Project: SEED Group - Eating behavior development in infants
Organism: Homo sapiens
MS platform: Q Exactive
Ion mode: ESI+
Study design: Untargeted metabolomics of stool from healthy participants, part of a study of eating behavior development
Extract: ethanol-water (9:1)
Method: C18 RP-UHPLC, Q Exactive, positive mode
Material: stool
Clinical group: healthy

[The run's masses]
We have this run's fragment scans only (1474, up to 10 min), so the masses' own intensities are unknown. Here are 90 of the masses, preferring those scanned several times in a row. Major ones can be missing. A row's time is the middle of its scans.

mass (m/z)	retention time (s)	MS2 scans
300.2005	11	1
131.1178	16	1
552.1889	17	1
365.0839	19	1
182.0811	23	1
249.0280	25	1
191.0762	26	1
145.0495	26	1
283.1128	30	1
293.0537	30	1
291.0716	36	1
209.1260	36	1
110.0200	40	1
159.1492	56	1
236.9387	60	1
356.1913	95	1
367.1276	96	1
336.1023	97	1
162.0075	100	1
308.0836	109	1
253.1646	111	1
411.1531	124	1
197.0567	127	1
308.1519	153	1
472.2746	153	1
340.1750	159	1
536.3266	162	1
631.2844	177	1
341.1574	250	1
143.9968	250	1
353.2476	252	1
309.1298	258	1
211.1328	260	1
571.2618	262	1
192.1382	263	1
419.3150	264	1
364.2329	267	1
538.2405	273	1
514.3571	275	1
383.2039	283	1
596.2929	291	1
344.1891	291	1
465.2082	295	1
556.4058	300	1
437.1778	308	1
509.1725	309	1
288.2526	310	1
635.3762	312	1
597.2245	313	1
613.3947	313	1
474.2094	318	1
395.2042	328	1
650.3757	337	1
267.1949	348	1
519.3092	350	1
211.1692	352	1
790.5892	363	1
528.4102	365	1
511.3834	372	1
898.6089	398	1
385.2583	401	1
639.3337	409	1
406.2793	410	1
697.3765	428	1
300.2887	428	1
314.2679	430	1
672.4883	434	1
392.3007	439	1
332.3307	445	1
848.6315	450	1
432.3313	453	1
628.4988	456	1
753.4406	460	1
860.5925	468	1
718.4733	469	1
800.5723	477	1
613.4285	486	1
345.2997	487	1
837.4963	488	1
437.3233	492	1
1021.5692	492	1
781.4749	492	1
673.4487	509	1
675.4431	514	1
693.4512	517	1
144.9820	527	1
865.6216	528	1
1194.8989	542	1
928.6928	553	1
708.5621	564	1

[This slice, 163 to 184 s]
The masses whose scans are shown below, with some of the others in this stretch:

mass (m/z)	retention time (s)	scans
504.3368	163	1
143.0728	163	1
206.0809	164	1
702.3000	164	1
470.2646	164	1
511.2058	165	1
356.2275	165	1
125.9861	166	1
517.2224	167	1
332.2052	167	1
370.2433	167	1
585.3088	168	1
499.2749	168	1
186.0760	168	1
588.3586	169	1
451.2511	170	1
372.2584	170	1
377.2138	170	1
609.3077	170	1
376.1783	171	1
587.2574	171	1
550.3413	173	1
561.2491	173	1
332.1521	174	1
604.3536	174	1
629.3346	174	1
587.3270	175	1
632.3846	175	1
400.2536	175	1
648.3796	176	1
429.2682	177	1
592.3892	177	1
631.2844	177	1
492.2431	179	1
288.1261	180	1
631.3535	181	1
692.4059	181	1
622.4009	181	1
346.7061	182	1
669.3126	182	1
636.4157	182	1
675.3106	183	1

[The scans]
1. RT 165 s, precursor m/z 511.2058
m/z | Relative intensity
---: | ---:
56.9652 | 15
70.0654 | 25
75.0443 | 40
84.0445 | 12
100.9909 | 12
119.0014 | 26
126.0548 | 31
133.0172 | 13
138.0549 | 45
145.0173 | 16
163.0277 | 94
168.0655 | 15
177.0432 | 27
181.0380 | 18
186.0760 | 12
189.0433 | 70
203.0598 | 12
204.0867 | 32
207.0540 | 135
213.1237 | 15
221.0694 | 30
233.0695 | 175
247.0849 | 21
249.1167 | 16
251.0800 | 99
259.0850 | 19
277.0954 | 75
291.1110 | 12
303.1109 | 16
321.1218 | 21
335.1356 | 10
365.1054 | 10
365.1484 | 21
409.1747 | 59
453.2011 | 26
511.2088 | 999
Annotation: Losses from the precursor: C6H10O4 to 365.1484. Low-mass fragments fit 168.0655 C8H10NO3+, 138.0549 C7H8NO2+, 126.0548 C6H8NO2+, 84.0445 C4H6NO+, 75.0443 C3H7O2+, 70.0654 C4H8N+.

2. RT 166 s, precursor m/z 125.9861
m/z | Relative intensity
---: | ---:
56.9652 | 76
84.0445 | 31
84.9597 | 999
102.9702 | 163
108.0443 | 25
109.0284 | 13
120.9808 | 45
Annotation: Reads as calcium adduct ion (CaC3H4NO2+). Confidence 0.65.

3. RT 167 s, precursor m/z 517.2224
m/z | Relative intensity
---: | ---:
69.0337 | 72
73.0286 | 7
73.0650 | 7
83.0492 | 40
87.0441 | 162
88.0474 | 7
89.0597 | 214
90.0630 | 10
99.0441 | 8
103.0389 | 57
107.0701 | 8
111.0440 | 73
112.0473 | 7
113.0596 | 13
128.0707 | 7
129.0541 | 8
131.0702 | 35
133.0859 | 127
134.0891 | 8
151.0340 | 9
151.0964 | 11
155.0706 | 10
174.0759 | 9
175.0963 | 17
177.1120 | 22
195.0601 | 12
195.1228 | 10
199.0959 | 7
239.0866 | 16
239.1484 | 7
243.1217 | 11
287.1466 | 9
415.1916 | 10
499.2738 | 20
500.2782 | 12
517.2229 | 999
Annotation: Candidate ion formulas, none certain: C31H33O7+, score 0.65; C19H37N2O14+, score 0.30. If right, neutral C31H32O7, [M+H]+. If C31H33O7+: assigned product ions: 415.1916 C27H27O4+, 243.1217 C12H19O5+, 195.1228 C8H19O5+, 175.0963 C8H15O4+, 155.0706 C8H11O3+, 151.0964 C6H15O4+, 131.0702 C6H11O3+, 113.0596 C6H9O2+, 111.0440 C6H7O2+, 103.0389 C4H7O3+, 87.0441 C4H7O2+, 83.0492 C5H7O+, 69.0337 C4H5O+.

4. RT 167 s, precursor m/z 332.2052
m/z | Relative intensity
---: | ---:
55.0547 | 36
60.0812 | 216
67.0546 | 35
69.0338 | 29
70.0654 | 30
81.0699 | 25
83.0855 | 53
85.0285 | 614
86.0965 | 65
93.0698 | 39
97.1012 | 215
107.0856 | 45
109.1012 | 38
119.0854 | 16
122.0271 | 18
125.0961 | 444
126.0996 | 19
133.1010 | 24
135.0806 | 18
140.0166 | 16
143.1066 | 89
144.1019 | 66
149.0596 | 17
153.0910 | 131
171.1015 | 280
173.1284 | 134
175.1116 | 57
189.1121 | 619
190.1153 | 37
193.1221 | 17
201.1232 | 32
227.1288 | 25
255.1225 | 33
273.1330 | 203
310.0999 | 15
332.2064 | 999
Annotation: Fragments are those of a acylcarnitine. Mass fits CAR 9:1;O2, C16H29NO6, as [M+H]+. The places of the oxygens and of any double bond are not determined.
Peak formulas, by exact mass:
- m/z 55.0547 C4H7+
- m/z 60.0812 C3H10N+
- m/z 67.0546 C5H7+
- m/z 69.0338 C4H5O+
- m/z 70.0654 C4H8N+
- m/z 81.0699 C6H9+
- m/z 83.0855 C6H11+
- m/z 85.0285 C4H5O2+
- m/z 86.0965 C5H12N+
- m/z 93.0698 C7H9+
- m/z 97.1012 C7H13+
- m/z 107.0856 C8H11+
- m/z 109.1012 C8H13+
- m/z 125.0961 C8H13O+
- m/z 143.1066 C8H15O2+ (loss of C8H15NO4)
- m/z 144.1019 C7H14NO2+ (loss of C9H16O4)
- m/z 153.0910 C9H13O2+ (loss of C7H17NO4)
- m/z 171.1015 C9H15O3+ (loss of C7H15NO3)
- m/z 175.1116 C12H15O+
- m/z 189.1121 C9H17O4+ (loss of C7H13NO2)
- m/z 255.1225 C13H19O5+
- m/z 273.1330 C13H21O6+ (loss of C3H9N)
- m/z 332.2064 C16H30NO6+ (precursor)

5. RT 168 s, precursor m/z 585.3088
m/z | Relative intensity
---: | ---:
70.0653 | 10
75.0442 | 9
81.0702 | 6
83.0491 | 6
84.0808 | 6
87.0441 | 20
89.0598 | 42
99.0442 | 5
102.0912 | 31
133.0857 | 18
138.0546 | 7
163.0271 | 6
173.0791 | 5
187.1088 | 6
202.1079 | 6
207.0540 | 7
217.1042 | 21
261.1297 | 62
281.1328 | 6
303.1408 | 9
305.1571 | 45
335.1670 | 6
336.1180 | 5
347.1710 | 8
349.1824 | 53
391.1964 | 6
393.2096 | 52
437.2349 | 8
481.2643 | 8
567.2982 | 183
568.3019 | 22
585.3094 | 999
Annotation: Tentative composition C24H50NaO14+. Confidence 0.69. Class: Organooxygen compounds. Another ion of the same compound would help confirm this.
Peak formulas, by exact mass:
- m/z 75.0442 C3H7O2+
- m/z 87.0441 C4H7O2+
- m/z 89.0598 C4H9O2+
- m/z 217.1042 C8H18NaO5+
- m/z 303.1408 C12H24NaO7+
- m/z 305.1571 C12H26NaO7+
- m/z 349.1824 C14H30NaO8+
- m/z 393.2096 C16H34NaO9+ (loss of C8H16O5)
- m/z 437.2349 C18H38NaO10+ (loss of C6H12O4)
- m/z 481.2643 C22H41O11+
- m/z 567.2982 C24H48NaO13+ (loss of H2O)
- m/z 585.3094 C24H50NaO14+ (precursor)

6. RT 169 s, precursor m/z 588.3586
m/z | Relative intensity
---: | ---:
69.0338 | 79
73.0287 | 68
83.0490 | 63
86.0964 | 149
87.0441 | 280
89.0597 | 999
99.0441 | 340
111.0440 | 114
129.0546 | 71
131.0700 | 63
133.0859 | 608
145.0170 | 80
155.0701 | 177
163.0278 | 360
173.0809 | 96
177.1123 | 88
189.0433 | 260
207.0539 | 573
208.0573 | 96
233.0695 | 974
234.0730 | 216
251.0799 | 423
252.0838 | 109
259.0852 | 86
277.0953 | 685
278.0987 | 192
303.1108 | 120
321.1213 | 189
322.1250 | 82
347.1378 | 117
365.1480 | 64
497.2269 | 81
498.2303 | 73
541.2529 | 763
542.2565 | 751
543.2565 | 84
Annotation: Ion formula C26H54NO13+; adduct and structure open. A better scan would help confirm this.

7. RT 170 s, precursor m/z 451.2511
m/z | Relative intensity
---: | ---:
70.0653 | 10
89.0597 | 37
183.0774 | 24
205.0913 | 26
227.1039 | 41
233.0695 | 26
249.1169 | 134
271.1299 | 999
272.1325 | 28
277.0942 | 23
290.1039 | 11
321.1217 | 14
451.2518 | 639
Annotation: Ion formula C19H40NaO10+; adduct and structure open. Another ion of the same compound would help confirm this. Some main peaks are unassigned, so the spectrum may be mixed.

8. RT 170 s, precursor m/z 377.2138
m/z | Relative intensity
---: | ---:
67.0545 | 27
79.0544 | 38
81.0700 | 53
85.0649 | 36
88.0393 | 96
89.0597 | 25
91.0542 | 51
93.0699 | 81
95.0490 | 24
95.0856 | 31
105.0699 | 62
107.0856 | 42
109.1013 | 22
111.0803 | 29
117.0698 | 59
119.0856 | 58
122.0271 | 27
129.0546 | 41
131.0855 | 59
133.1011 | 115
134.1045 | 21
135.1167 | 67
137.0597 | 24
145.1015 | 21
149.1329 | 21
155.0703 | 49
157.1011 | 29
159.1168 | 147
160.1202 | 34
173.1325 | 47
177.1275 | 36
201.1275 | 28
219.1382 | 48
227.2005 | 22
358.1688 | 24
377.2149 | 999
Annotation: Likely formula C16H34O8 ([M+Na]+, ion C16H34NaO8+). Another ion of the same compound would help confirm this. Confidence 0.70.
Peak formulas, by exact mass:
- m/z 67.0545 C5H7+
- m/z 79.0544 C6H7+
- m/z 81.0700 C6H9+
- m/z 85.0649 C5H9O+
- m/z 89.0597 C4H9O2+
- m/z 91.0542 C7H7+
- m/z 93.0699 C7H9+
- m/z 95.0490 C6H7O+
- m/z 95.0856 C7H11+
- m/z 105.0699 C8H9+
- m/z 107.0856 C8H11+
- m/z 109.1013 C8H13+
- m/z 111.0803 C7H11O+
- m/z 117.0698 C9H9+
- m/z 119.0856 C9H11+
- m/z 129.0546 C6H9O3+
- m/z 131.0855 C10H11+
- m/z 135.1167 C10H15+
- m/z 137.0597 C8H9O2+
- m/z 145.1015 C11H13+
- m/z 149.1329 C11H17+
- m/z 155.0703 C8H11O3+
- m/z 157.1011 C12H13+
- m/z 159.1168 C12H15+
- m/z 173.1325 C13H17+
- m/z 177.1275 C12H17O+
- m/z 201.1275 C14H17O+
- m/z 219.1382 C14H19O2+
- m/z 227.2005 C14H27O2+
- m/z 377.2149 C16H34NaO8+ (precursor)

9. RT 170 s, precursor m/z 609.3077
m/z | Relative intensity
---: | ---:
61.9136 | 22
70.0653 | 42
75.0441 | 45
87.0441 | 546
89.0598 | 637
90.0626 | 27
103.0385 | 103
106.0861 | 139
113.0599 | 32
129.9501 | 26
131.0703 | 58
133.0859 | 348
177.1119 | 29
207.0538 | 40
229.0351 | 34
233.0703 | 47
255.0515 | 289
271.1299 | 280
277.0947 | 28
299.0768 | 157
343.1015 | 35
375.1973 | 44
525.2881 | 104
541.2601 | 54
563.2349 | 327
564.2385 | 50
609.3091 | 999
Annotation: Tentative composition C26H50NaO14+. Another ion of the same compound would help confirm this. Confidence 0.64.
Peak formulas, by exact mass:
- m/z 75.0441 C3H7O2+
- m/z 87.0441 C4H7O2+
- m/z 89.0598 C4H9O2+
- m/z 103.0385 C4H7O3+
- m/z 113.0599 C6H9O2+
- m/z 131.0703 C6H11O3+
- m/z 177.1119 C8H17O4+
- m/z 229.0351 C9H9O7+
- m/z 299.0768 C13H15O8+
- m/z 525.2881 C22H46NaO12+ (loss of C4H4O2)
- m/z 609.3091 C26H50NaO14+ (precursor)

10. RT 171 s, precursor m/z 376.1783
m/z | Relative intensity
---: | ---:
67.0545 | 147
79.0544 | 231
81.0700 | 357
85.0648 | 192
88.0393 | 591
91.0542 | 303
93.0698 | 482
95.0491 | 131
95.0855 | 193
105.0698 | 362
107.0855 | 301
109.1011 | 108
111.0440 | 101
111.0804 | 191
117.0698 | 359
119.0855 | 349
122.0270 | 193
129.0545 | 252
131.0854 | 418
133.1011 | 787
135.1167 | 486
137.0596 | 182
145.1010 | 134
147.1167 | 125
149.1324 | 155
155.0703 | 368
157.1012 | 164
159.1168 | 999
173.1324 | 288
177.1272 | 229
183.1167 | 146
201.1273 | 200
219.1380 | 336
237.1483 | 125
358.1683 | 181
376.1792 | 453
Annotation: Tentative composition C17H30NO6S+. Confidence 0.78.
Peak formulas, by exact mass:
- m/z 67.0545 C5H7+
- m/z 79.0544 C6H7+
- m/z 81.0700 C6H9+
- m/z 85.0648 C5H9O+
- m/z 88.0393 C3H6NO2+
- m/z 91.0542 C7H7+
- m/z 93.0698 C7H9+
- m/z 95.0491 C6H7O+
- m/z 95.0855 C7H11+
- m/z 105.0698 C8H9+
- m/z 107.0855 C8H11+
- m/z 109.1011 C8H13+
- m/z 111.0440 C6H7O2+
- m/z 111.0804 C7H11O+
- m/z 117.0698 C9H9+
- m/z 119.0855 C9H11+
- m/z 122.0270 C3H8NO2S+
- m/z 129.0545 C6H9O3+
- m/z 131.0854 C10H11+
- m/z 135.1167 C10H15+
- m/z 137.0596 C8H9O2+
- m/z 145.1010 C11H13+
- m/z 147.1167 C11H15+
- m/z 149.1324 C11H17+
- m/z 155.0703 C8H11O3+
- m/z 157.1012 C12H13+
- m/z 159.1168 C12H15+
- m/z 173.1324 C13H17+
- m/z 177.1272 C12H17O+ (loss of C5H13NO5S)
- m/z 183.1167 C14H15+
- m/z 201.1273 C14H17O+
- m/z 219.1380 C14H19O2+
- m/z 237.1483 C14H21O3+ (loss of C3H9NO3S)
- m/z 358.1683 C17H28NO5S+ (loss of H2O)
- m/z 376.1792 C17H30NO6S+ (precursor)

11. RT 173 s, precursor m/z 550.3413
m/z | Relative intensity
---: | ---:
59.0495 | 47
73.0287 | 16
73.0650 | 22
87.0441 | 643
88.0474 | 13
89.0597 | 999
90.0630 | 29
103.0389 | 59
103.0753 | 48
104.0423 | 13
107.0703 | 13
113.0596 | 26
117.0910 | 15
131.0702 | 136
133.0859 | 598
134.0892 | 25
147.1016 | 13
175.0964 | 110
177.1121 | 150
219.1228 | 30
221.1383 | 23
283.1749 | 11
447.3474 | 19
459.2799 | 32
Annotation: Likely formula C23H48O13 ([M+NH4]+, ion C23H52NO13+). Confidence 0.88.
Peak formulas, by exact mass:
- m/z 59.0495 C3H7O+
- m/z 87.0441 C4H7O2+
- m/z 89.0597 C4H9O2+
- m/z 103.0389 C4H7O3+
- m/z 103.0753 C5H11O2+
- m/z 131.0702 C6H11O3+
- m/z 175.0964 C8H15O4+
- m/z 177.1121 C8H17O4+

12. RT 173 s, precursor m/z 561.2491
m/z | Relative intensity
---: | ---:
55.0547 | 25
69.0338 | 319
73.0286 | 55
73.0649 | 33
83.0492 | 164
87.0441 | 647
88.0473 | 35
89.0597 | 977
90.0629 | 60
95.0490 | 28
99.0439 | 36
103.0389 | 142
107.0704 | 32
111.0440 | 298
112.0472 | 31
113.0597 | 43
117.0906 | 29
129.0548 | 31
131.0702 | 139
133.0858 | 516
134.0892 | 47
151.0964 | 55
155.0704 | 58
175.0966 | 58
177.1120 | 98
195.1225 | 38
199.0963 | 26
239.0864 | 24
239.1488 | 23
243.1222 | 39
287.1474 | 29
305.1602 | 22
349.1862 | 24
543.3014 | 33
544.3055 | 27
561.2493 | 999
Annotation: Low-mass fragments fit 155.0704 C8H11O3+, 151.0964 C6H15O4+, 131.0702 C6H11O3+, 111.0440 C6H7O2+, 103.0389 C4H7O3+, 89.0597 C4H9O2+, 87.0441 C4H7O2+, 83.0492 C5H7O+, 73.0286 C3H5O2+, 69.0338 C4H5O+. Often a marker: 89.0597 (polyethylene glycol unit); isomers are possible. Candidate ion formulas, none certain: C21H41N2O15+, score 0.45; C33H37O8+, score 0.17.

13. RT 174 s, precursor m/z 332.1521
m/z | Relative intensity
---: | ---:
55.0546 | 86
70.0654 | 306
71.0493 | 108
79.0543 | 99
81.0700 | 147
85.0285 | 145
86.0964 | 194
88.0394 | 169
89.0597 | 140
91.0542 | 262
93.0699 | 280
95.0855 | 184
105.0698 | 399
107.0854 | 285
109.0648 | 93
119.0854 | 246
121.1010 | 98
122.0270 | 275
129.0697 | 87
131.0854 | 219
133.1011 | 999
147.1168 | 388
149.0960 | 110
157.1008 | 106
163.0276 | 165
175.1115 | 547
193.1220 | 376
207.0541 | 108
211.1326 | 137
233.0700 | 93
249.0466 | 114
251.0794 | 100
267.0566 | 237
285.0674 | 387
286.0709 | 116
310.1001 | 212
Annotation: Tentative composition C15H26NO5S+. Confidence 0.61.
Peak formulas, by exact mass:
- m/z 55.0546 C4H7+
- m/z 70.0654 C4H8N+
- m/z 71.0493 C4H7O+
- m/z 79.0543 C6H7+
- m/z 81.0700 C6H9+
- m/z 85.0285 C4H5O2+
- m/z 86.0964 C5H12N+
- m/z 88.0394 C3H6NO2+
- m/z 89.0597 C4H9O2+
- m/z 91.0542 C7H7+
- m/z 93.0699 C7H9+
- m/z 95.0855 C7H11+
- m/z 105.0698 C8H9+
- m/z 107.0854 C8H11+
- m/z 109.0648 C7H9O+
- m/z 119.0854 C9H11+
- m/z 122.0270 C3H8NO2S+
- m/z 129.0697 C10H9+
- m/z 131.0854 C10H11+
- m/z 147.1168 C11H15+ (loss of C4H11NO5S)
- m/z 149.0960 C10H13O+ (loss of C5H13NO4S)
- m/z 157.1008 C12H13+
- m/z 175.1115 C12H15O+
- m/z 193.1220 C12H17O2+ (loss of C3H9NO3S)
- m/z 211.1326 C12H19O3+ (loss of C3H7NO2S)

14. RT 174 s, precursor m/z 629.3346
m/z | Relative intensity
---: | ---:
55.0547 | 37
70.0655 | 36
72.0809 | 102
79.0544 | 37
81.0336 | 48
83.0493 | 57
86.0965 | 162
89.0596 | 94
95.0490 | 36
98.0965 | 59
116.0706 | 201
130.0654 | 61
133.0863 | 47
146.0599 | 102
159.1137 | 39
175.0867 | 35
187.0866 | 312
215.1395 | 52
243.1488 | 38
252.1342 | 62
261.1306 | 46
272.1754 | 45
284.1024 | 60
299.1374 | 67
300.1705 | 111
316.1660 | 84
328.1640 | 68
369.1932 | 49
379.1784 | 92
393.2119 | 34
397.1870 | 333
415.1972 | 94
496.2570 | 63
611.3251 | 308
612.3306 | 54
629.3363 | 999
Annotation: Losses from the precursor: H2O to 611.3251. Low-mass fragments fit 130.0654 C9H8N+, 116.0706 C5H10NO2+, 98.0965 C6H12N+, 95.0490 C6H7O+, 89.0596 C4H9O2+, 86.0965 C5H12N+, 83.0493 C5H7O+, 81.0336 C5H5O+, 79.0544 C6H7+, 72.0809 C4H10N+, 70.0655 C4H8N+, 55.0547 C4H7+. Often a marker: 130.0654 (indole methylene), 89.0596 (polyethylene glycol unit), 86.0965 (leucine or isoleucine immonium); isomers are possible.

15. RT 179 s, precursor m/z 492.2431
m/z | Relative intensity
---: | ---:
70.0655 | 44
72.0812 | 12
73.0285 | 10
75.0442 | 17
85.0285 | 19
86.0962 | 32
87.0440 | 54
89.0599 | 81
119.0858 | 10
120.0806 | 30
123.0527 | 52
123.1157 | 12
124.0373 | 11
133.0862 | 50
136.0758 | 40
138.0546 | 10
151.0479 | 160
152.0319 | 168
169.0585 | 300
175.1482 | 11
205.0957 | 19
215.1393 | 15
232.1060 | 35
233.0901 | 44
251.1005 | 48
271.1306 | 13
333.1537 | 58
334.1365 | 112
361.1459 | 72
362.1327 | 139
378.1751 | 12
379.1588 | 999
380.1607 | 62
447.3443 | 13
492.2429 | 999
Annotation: Likely formula C21H35N5O7 ([M+Na]+, ion C21H35N5NaO7+). Confidence 0.92.
Structure candidates for C21H35N5O7 [M+Na]+, most likely first:
- CCC(C)C(NC(=O)C(CCC(N)=O)NC(=O)C(NC(=O)C1CCC(=O)N1)C(C)C)C(=O)O (in silico), p=0.11
- CC(C)CC(NC(=O)C(CCC(N)=O)NC(=O)C(NC(=O)C1CCC(=O)N1)C(C)C)C(=O)O (in silico), p=0.03
- something else, p=0.86
Peak formulas, by exact mass:
- m/z 70.0655 C4H8N+
- m/z 87.0440 C4H7O2+
- m/z 89.0599 C4H9O2+
- m/z 123.0527 C4H8N2NaO+
- m/z 136.0758 C8H10NO+
- m/z 151.0479 C5H8N2NaO2+
- m/z 152.0319 C5H7NNaO3+
- m/z 169.0585 C5H10N2NaO3+
- m/z 233.0901 C10H14N2NaO3+
- m/z 251.1005 C10H16N2NaO4+
- m/z 333.1537 C14H22N4NaO4+ (loss of C7H13NO3)
- m/z 362.1327 C15H21N3NaO6+ (loss of C6H14N2O)
- m/z 379.1588 C15H24N4NaO6+ (loss of C6H11NO)
- m/z 492.2429 C21H35N5NaO7+ (precursor)

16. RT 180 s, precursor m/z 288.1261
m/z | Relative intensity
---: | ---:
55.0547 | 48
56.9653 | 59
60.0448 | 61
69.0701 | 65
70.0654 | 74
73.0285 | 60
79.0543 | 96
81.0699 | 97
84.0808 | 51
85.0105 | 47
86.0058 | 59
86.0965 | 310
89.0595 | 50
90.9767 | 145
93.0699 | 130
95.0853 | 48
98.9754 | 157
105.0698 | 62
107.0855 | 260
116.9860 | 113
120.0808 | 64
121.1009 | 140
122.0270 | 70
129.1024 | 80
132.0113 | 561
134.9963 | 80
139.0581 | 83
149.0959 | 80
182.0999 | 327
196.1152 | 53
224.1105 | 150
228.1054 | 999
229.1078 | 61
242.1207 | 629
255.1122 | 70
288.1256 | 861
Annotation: Likely formula C13H21NO4S ([M+H]+, ion C13H22NO4S+). Confidence 0.86. Class: Carboxylic acids and derivatives.
Peak formulas, by exact mass:
- m/z 55.0547 C4H7+
- m/z 60.0448 C2H6NO+
- m/z 69.0701 C5H9+
- m/z 70.0654 C4H8N+
- m/z 73.0285 C3H5O2+
- m/z 79.0543 C6H7+
- m/z 81.0699 C6H9+
- m/z 84.0808 C5H10N+
- m/z 85.0105 C4H5S+
- m/z 86.0058 C3H4NS+
- m/z 86.0965 C5H12N+
- m/z 89.0595 C4H9O2+ (loss of C9H13NO2S)
- m/z 93.0699 C7H9+ (loss of C6H13NO4S)
- m/z 95.0853 C7H11+ (loss of C6H11NO4S)
- m/z 98.9754 H3O4S+ (loss of C13H19N)
- m/z 105.0698 C8H9+ (loss of C5H13NO4S)
- m/z 107.0855 C8H11+ (loss of C5H11NO4S)
- m/z 120.0808 C8H10N+ (loss of C5H12O4S)
- m/z 122.0270 C3H8NO2S+ (loss of C10H14O2)
- m/z 132.0113 C4H6NO2S+ (loss of C9H16O2)
- m/z 139.0581 C8H11S+ (loss of C5H11NO4)
- m/z 149.0959 C10H13O+ (loss of C3H9NO3S)
- m/z 182.0999 C10H16NS+ (loss of C3H6O4)
- m/z 196.1152 C11H18NS+ (loss of C2H4O4)
- m/z 224.1105 C12H18NOS+ (loss of CH2O2 + H2O)
- m/z 228.1054 C11H18NO2S+ (loss of C2H4O2)
- m/z 242.1207 C12H20NO2S+ (loss of CH2O2)
- m/z 288.1256 C13H22NO4S+ (precursor)

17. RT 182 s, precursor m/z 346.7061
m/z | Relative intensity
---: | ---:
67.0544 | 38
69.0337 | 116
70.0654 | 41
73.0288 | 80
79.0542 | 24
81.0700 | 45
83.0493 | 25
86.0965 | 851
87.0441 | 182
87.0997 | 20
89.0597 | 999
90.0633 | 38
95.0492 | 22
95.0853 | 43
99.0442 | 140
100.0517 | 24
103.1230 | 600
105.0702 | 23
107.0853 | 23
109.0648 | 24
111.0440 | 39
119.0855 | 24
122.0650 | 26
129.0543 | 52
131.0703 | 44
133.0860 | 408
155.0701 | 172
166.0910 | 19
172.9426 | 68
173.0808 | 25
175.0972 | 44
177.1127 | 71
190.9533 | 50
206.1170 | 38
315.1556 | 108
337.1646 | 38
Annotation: Low-mass fragments fit 129.0543 C6H9O3+, 103.1230 C5H15N2+, 99.0442 C5H7O2+, 89.0597 C4H9O2+, 87.0441 C4H7O2+, 86.0965 C5H12N+, 73.0288 C3H5O2+, 69.0337 C4H5O+. Often a marker: 89.0597 (polyethylene glycol unit), 86.0965 (leucine or isoleucine immonium); isomers are possible.

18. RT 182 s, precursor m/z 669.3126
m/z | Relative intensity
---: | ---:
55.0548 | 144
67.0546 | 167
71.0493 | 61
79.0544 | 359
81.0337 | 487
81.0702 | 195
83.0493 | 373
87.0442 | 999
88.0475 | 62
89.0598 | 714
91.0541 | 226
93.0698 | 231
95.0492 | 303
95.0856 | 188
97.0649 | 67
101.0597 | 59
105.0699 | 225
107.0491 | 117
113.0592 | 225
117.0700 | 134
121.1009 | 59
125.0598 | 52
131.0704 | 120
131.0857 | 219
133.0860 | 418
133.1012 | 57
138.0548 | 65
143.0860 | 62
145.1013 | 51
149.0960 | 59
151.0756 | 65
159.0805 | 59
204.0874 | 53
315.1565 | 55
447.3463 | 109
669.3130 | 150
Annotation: Low-mass fragments fit 151.0756 C9H11O2+, 149.0960 C10H13O+, 145.1013 C11H13+, 143.0860 C11H11+, 138.0548 C7H8NO2+, 131.0857 C10H11+, 131.0704 C6H11O3+, 125.0598 C7H9O2+, 117.0700 C9H9+, 107.0491 C7H7O+, 105.0699 C8H9+, 101.0597 C5H9O2+, 97.0649 C6H9O+, 95.0856 C7H11+, 95.0492 C6H7O+, 93.0698 C7H9+, 91.0541 C7H7+, 89.0598 C4H9O2+, 87.0442 C4H7O2+, 83.0493 C5H7O+, 81.0702 C6H9+, 81.0337 C5H5O+, 79.0544 C6H7+, 71.0493 C4H7O+, 67.0546 C5H7+, 55.0548 C4H7+. Often a marker: 91.0541 (benzyl or tropylium), 89.0598 (polyethylene glycol unit); isomers are possible. Candidate ion formulas, none certain: C33H49O14+, score 0.39.

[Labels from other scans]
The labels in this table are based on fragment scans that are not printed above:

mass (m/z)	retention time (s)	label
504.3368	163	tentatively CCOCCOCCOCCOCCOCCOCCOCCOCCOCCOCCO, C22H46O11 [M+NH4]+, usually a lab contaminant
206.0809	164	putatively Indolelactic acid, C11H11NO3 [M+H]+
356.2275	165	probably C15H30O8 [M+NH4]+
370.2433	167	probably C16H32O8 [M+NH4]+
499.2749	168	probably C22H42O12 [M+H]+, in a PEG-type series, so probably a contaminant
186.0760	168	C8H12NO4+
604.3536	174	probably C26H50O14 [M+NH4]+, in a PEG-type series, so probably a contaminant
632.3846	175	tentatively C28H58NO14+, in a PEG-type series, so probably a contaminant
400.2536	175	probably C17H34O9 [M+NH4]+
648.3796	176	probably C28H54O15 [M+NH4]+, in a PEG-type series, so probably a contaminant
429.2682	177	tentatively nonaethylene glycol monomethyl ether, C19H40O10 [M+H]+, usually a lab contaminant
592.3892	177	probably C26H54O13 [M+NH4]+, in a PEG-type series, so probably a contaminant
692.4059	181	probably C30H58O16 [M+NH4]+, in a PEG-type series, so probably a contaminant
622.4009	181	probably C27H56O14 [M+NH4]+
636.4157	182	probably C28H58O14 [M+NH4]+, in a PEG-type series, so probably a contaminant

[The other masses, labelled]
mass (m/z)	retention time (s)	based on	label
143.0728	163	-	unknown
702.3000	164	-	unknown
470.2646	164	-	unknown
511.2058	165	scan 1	unknown
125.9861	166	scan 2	probably a calcium adduct ion
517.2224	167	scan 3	unknown
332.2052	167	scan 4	CAR 9:1;O2, C16H29NO6 [M+H]+
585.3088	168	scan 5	tentatively C24H50NaO14+
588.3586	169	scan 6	probably C26H54NO13+, in a PEG-type series, so probably a contaminant
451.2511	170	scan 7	probably C19H40NaO10+ (the spectrum may be mixed)
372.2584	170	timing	probably [M+NH4]+ of the molecule that gives 377.2138 (C16H34O8)
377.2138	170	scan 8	probably C16H34O8 [M+Na]+
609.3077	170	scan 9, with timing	probably [M+Na]+ of the molecule that gives 604.3536 (C26H50O14), in a PEG-type series, so probably a contaminant
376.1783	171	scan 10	tentatively C17H30NO6S+
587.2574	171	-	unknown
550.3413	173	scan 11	probably C23H48O13 [M+NH4]+
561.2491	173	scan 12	unknown
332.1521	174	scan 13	tentatively C15H26NO5S+
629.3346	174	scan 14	unknown
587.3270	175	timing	probably [M+H]+ of the molecule that gives 604.3536 (C26H50O14), in a PEG-type series, so probably a contaminant
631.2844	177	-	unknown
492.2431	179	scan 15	probably C21H35N5O7 [M+Na]+
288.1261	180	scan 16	probably C13H21NO4S [M+H]+
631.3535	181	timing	probably [M+H]+ of the molecule that gives 648.3796 (C28H54O15), in a PEG-type series, so probably a contaminant
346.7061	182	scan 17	unknown
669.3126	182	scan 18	unknown
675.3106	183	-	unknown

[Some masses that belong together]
- At 170 s, 2 masses probably come from one molecule, C16H34O8: 377.2138 [M+Na]+ and 372.2584 [M+NH4]+.
- At 174 s, 3 masses probably come from one molecule, C26H50O14, in a PEG-type series, so probably a contaminant: 604.3536 [M+NH4]+, 587.3270 [M+H]+ and 609.3077 [M+Na]+.
- At 176 s, 2 masses probably come from one molecule, C28H54O15, in a PEG-type series, so probably a contaminant: 648.3796 [M+NH4]+ and 631.3535 [M+H]+.